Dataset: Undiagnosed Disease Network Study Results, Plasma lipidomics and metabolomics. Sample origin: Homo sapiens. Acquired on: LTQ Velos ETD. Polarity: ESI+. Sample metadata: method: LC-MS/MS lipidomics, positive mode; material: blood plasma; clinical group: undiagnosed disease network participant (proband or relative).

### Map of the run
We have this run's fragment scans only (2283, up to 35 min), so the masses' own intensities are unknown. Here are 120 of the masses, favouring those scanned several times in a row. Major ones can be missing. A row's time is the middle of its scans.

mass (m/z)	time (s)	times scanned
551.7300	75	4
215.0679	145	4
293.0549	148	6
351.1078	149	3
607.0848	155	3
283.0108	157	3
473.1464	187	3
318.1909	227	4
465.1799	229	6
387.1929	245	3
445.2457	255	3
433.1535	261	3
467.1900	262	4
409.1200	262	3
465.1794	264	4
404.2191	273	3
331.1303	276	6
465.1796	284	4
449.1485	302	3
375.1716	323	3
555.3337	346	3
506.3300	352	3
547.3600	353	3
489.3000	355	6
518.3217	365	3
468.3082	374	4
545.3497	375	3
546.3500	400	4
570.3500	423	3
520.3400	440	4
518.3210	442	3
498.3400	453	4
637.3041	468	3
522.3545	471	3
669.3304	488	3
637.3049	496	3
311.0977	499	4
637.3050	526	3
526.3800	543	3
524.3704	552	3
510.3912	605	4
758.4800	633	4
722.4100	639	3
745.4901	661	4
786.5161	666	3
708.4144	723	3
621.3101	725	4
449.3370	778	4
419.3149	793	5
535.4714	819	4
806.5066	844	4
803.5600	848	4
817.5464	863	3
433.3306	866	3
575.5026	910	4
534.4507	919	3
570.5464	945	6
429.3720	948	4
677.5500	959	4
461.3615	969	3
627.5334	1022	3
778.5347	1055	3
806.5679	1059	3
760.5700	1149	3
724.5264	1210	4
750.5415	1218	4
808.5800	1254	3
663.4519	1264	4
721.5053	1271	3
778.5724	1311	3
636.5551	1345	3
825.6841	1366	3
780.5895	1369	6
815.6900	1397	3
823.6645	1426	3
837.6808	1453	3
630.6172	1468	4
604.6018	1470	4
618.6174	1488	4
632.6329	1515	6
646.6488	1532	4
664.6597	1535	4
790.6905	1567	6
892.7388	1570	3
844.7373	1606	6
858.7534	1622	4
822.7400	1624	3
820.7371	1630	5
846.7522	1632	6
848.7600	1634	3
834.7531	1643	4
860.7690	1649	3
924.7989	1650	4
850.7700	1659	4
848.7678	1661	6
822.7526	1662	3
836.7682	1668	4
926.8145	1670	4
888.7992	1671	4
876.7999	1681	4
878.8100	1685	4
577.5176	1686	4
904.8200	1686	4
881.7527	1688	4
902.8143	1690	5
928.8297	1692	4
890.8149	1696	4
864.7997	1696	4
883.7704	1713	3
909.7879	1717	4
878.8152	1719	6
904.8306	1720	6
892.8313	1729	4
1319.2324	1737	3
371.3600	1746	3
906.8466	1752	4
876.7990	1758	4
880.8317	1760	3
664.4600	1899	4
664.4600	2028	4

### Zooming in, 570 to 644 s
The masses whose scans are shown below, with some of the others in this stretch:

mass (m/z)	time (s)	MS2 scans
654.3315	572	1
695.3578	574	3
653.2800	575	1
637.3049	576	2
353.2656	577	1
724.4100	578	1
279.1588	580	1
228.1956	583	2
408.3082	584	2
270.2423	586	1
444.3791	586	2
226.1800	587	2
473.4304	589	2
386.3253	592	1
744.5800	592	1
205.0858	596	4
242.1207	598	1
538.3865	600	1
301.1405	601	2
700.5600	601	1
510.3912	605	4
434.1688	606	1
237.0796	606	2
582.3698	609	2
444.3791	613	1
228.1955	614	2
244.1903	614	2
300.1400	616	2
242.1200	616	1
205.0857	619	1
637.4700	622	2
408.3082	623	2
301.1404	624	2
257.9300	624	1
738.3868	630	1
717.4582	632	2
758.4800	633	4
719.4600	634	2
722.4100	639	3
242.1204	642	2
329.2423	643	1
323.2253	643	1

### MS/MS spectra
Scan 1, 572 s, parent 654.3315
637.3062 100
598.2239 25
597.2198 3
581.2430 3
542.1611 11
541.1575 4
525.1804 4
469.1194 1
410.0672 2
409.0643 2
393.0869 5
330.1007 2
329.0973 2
Tentative composition C33H54NO8P2+. The call may need more than this one scan. Confidence 0.65.
Annotated peaks:
  393.0869 C15H23O8P2+
  637.3062 C33H51O8P2+ (loss of NH3)
Ranked candidates for C33H50O8P2 [M+NH4]+:
  CC(C)(C)c1ccc(OP2(=O)OCC3(CO2)COP(=O)(Oc2ccc(C(C)(C)C)cc2C(C)(C)C)OC3)c(C(C)(C)C)c1 (34%)
  something else (66%)

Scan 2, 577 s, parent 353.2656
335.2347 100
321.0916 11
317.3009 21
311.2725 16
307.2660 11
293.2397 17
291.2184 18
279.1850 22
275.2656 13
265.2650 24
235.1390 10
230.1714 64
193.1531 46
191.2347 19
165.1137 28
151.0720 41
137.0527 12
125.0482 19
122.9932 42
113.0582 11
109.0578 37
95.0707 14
Low-mass fragments fit 165.1137 C8H13N4+.

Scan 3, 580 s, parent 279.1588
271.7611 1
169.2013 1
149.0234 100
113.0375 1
Likely formula C16H22O4 ([M+H]+, ion C16H23O4+). Confidence 0.77. Likely class: Benzene and substituted derivatives.
Annotated peaks:
  149.0234 C8H5O3+ (loss of C8H18O)
Ranked candidates for C16H22O4 [M+H]+:
  Dibutyl phthalate, CCCCOC(=O)c1ccccc1C(=O)OCCCC (27%)
  Diisobutyl phthalate, CC(C)COC(=O)c1ccccc1C(=O)OCC(C)C (8%)
  Octyl hydrogen phthalate, CCCCCCCCOC(=O)c1ccccc1C(=O)O (7%)
  something else (58%)

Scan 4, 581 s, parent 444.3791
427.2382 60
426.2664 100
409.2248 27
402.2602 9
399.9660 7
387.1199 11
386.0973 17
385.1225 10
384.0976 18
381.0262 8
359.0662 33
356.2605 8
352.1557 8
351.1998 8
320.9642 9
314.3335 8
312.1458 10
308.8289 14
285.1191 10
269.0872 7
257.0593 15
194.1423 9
Tentative composition C24H50N3O4+. A better scan would help confirm this. Much of the strong signal is not assigned to this ion.

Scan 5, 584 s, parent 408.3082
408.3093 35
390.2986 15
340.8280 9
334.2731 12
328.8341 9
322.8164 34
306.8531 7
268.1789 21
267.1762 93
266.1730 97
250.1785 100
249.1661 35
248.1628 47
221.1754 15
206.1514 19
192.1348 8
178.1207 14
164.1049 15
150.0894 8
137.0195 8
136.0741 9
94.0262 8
Tentative composition C22H43NNaO4+. This ion alone may not settle the call. Confidence 0.51.
Annotated peaks:
  94.0262 C3H5NNaO+
  136.0741 C6H11NNaO+
  150.0894 C7H13NNaO+
  164.1049 C8H15NNaO+
  178.1207 C9H17NNaO+
  206.1514 C11H21NNaO+
  221.1754 C11H25O4+ (loss of C11H18NNa)
  248.1628 C13H23NNaO2+ (loss of C9H20O2)
  250.1785 C13H25NNaO2+ (loss of C9H18O2)
  266.1730 C13H25NNaO3+ (loss of C9H18O)
  334.2731 C21H36NO2+
  390.2986 C22H41NNaO3+ (loss of H2O)
  408.3093 C22H43NNaO4+ (precursor)

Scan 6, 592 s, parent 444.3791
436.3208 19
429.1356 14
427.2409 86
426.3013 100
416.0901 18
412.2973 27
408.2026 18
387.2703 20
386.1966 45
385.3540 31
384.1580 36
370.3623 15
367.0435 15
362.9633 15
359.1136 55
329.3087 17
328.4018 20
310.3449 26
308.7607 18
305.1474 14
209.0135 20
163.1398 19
Tentative composition C24H50N3O4+. A better scan would help confirm this. Much of the strong signal is not assigned to this ion.

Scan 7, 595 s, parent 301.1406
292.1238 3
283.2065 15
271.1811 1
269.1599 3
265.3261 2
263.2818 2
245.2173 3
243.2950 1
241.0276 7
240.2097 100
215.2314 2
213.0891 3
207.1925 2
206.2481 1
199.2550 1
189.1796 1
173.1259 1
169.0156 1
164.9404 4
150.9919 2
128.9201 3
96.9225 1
Tentative composition C16H22NaO4+. A better scan would help confirm this.

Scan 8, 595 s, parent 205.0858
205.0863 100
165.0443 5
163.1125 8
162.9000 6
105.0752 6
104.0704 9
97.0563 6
Tentative composition C12H13O3+. A better scan would help confirm this.

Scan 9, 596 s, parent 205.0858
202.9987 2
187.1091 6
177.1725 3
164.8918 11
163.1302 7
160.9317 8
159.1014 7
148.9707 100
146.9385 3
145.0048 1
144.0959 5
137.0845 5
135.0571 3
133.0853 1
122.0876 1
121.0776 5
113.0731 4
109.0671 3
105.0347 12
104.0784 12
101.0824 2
Tentative composition C12H13O3+. A better scan would help confirm this. Much of the strong signal is not assigned to this ion.

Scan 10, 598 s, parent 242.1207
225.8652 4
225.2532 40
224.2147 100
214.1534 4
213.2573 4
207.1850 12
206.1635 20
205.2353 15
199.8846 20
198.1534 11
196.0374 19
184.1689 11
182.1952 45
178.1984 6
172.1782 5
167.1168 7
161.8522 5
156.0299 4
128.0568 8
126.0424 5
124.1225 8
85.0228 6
Tentative composition C12H20NO2S+. A better scan would help confirm this. Much of the strong signal is not assigned to this ion.

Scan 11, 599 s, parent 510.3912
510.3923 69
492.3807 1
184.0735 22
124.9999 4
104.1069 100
Likely the lipid LPC O-18:0 (C26H56NO6P, [M+H]+). Confidence 0.75.
Annotated peaks:
  104.1069 C5H14NO+
  184.0735 C5H15NO4P+
  510.3923 C26H57NO6P+ (precursor)

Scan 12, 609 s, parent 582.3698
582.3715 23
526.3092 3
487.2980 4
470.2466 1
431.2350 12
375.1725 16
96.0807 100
Ranked ion formulas (unconfirmed): C35H53NO4P+ 0.23. Low-mass fragments fit 96.0807 C6H10N+.

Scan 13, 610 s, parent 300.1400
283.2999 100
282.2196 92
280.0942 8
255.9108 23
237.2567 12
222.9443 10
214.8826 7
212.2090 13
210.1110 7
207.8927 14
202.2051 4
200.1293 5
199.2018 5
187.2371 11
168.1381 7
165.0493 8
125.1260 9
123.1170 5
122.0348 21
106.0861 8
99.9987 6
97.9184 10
Low-mass fragments fit 168.1381 C10H18NO+, 123.1170 C9H15+, 106.0861 C4H12NO2+.

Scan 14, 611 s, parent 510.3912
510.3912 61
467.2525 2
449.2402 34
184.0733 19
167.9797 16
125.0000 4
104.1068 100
Tentatively the lipid LPC O-18:0 (C26H56NO6P, [M+H]+). Confidence 0.68.
Annotated peaks:
  104.1068 C5H14NO+
  125.0000 C2H6O4P+
  184.0733 C5H15NO4P+
  510.3912 C26H57NO6P+ (precursor)

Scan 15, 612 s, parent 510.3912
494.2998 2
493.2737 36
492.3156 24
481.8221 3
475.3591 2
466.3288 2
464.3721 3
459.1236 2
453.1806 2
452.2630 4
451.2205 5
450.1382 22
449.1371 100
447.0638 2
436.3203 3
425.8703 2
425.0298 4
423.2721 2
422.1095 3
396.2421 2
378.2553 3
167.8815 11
Tentative composition C26H57NO6P+. Much of the strong signal is not assigned to this ion.

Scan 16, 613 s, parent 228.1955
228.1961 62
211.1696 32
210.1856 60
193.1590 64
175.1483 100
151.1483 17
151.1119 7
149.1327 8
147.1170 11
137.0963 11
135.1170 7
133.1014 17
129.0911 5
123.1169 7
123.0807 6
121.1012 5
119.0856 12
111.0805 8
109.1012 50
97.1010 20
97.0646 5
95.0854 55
The ion is C13H26NO2+. Confidence 1.00. Likely class: Fatty Acyls.
Annotated peaks:
  95.0854 C7H11+ (loss of C6H15NO2)
  97.0646 C6H9O+ (loss of C7H17NO)
  97.1010 C7H13+ (loss of C6H13NO2)
  109.1012 C8H13+ (loss of C5H13NO2)
  111.0805 C7H11O+ (loss of C6H15NO)
  119.0856 C9H11+
  121.1012 C9H13+
  123.0807 C8H11O+
  123.1169 C9H15+ (loss of C4H11NO2)
  129.0911 C7H13O2+ (loss of C6H13N)
  133.1014 C10H13+
  135.1170 C10H15+
  147.1170 C11H15+
  149.1327 C11H17+
  151.1119 C10H15O+
  151.1483 C11H19+ (loss of C2H7NO2)
  175.1483 C13H19+ (loss of 2 H2O + NH3)
  193.1590 C13H21O+ (loss of H2O + NH3)
  210.1856 C13H24NO+ (loss of H2O)
  211.1696 C13H23O2+ (loss of NH3)
  228.1961 C13H26NO2+ (precursor)

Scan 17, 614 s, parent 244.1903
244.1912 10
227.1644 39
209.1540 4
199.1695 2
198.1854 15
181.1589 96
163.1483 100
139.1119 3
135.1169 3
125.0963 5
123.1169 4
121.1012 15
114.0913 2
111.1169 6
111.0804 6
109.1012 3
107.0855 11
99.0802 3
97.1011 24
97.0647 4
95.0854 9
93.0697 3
The ion is C13H26NO3+. Confidence 1.00.
Annotated peaks:
  95.0854 C7H11+ (loss of C6H15NO3)
  97.0647 C6H9O+ (loss of C7H17NO2)
  97.1011 C7H13+ (loss of C6H13NO3)
  107.0855 C8H11+
  111.0804 C7H11O+ (loss of C6H15NO2)
  111.1169 C8H15+ (loss of C5H11NO3)
  121.1012 C9H13+
  125.0963 C8H13O+ (loss of C5H13NO2)
  163.1483 C12H19+
  181.1589 C12H21O+ (loss of CH5NO2)
  198.1854 C12H24NO+ (loss of CH2O2)
  227.1644 C13H23O3+ (loss of NH3)
  244.1912 C13H26NO3+ (precursor)

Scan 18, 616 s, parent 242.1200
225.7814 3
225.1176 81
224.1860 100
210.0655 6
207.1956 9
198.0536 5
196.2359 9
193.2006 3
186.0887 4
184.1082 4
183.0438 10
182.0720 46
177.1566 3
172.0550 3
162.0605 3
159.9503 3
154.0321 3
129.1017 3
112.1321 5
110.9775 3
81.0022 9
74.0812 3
Tentative composition C12H20NO2S+. A better scan would help confirm this. Much of the strong signal is not assigned to this ion.

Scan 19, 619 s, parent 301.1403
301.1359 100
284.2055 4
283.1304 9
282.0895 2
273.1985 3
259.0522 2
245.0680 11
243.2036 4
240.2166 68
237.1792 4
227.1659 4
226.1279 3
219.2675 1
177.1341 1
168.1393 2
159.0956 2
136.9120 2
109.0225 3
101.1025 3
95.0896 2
The ion is C16H22NaO4+. This ion alone may not settle the call.

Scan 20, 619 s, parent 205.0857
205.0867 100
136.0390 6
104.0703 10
Tentative composition C12H13O3+. A better scan would help confirm this.

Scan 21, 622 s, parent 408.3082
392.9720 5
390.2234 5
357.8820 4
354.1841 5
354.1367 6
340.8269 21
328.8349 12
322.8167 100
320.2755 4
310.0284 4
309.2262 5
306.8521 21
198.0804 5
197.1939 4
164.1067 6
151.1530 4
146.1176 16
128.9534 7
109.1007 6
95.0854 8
Tentative composition C24H42NO4+. A better scan would help confirm this. Much of the strong signal is not assigned to this ion.

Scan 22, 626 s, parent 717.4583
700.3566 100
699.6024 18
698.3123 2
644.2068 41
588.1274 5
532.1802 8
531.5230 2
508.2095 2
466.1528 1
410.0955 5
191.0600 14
Tentative composition C42H61N4O6+. A better scan would help confirm this. Much of the strong signal is not assigned to this ion.

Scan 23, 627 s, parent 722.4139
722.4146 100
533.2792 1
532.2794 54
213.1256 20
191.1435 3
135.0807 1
[M+Na]+ of C42H57N3O6; best candidate, uncertain: Antioxidant TH-1790, Cc1cc(C(C)(C)C)c(O)c(C)c1Cn1c(=O)n(Cc2c(C)cc(C(C)(C)C)c(O)c2C)c(=O)n(Cc2c(C)cc(C(C)(C)C)c(O)c2C)c1=O. Confidence 0.57. Likely class: Benzene and substituted derivatives.
Annotated peaks:
  191.1435 C13H19O+
  213.1256 C13H18NaO+
  722.4146 C42H57N3NaO6+ (precursor)
Ranked candidates for C42H57N3O6 [M+Na]+:
  Antioxidant TH-1790, Cc1cc(C(C)(C)C)c(O)c(C)c1Cn1c(=O)n(Cc2c(C)cc(C(C)(C)C)c(O)c2C)c(=O)n(Cc2c(C)cc(C(C)(C)C)c(O)c2C)c1=O (57%)
  CCc1cc(Cn2c(=O)n(Cc3cc(CC)c(O)c(C(C)(C)C)c3)c(=O)n(Cc3cc(CC)c(O)c(C(C)(C)C)c3)c2=O)cc(C(C)(C)C)c1O (4%)
  CC(C)c1cc(Cn2c(=O)n(Cc3cc(C(C)C)c(O)c(C(C)C)c3)c(=O)n(Cc3cc(C(C)C)c(O)c(C(C)C)c3)c2=O)cc(C(C)C)c1O (4%)
  something else (35%)

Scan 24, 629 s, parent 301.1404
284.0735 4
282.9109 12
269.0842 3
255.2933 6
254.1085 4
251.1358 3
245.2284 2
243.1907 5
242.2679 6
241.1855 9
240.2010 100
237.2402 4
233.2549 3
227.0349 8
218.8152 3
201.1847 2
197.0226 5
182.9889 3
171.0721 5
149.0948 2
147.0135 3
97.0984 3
The ion is C16H22NaO4+. This ion alone may not settle the call.

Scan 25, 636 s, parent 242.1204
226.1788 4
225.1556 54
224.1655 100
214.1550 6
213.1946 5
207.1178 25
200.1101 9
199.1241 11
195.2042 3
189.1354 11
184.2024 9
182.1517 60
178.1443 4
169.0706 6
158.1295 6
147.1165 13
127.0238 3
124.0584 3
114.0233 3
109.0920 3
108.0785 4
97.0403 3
Tentative composition C12H20NO2S+. A better scan would help confirm this. Much of the strong signal is not assigned to this ion.

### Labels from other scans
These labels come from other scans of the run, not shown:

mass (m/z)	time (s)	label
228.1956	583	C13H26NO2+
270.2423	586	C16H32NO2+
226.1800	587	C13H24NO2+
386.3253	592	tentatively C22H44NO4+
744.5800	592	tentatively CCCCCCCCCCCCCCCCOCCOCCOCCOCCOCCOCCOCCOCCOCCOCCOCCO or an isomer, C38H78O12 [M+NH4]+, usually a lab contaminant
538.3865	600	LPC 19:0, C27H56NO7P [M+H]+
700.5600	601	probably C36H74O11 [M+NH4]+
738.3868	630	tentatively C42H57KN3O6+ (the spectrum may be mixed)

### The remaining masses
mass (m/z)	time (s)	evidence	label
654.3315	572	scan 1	tentatively C33H54NO8P2+
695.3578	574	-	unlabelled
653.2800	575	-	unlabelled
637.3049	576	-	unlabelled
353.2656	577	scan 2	unlabelled
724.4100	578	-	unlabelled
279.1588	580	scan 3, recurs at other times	probably C16H22O4 [M+H]+ (perhaps background, or a peak's tail)
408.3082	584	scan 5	tentatively C22H43NNaO4+
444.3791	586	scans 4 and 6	tentatively C24H50N3O4+ (the spectrum may be mixed)
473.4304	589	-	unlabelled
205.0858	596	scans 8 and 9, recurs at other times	tentatively C12H13O3+ (perhaps background, or a peak's tail)
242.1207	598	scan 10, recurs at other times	tentatively C12H20NO2S+ (the spectrum may be mixed) (perhaps background, or a peak's tail)
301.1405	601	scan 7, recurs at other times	tentatively C16H22NaO4+ (perhaps background, or a peak's tail)
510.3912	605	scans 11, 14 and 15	likely LPC O-18:0, C26H56NO6P [M+H]+
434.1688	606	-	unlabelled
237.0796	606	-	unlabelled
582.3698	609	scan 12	unlabelled
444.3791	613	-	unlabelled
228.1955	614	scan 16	C13H26NO2+
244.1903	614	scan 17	C13H26NO3+
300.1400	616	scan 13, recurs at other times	unlabelled (perhaps background, or a peak's tail)
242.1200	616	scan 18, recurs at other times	tentatively C12H20NO2S+ (the spectrum may be mixed) (perhaps background, or a peak's tail)
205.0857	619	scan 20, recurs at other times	tentatively C12H13O3+ (perhaps background, or a peak's tail)
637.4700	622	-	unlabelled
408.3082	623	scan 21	tentatively C24H42NO4+ (the spectrum may be mixed)
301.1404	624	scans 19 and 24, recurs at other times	probably C16H22NaO4+ (perhaps background, or a peak's tail)
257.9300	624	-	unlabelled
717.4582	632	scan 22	tentatively C42H61N4O6+ (the spectrum may be mixed)
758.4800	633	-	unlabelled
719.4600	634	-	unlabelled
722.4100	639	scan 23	tentatively Antioxidant TH-1790, C42H57N3O6 [M+Na]+, usually a lab contaminant
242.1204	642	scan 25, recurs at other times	tentatively C12H20NO2S+ (the spectrum may be mixed) (perhaps background, or a peak's tail)
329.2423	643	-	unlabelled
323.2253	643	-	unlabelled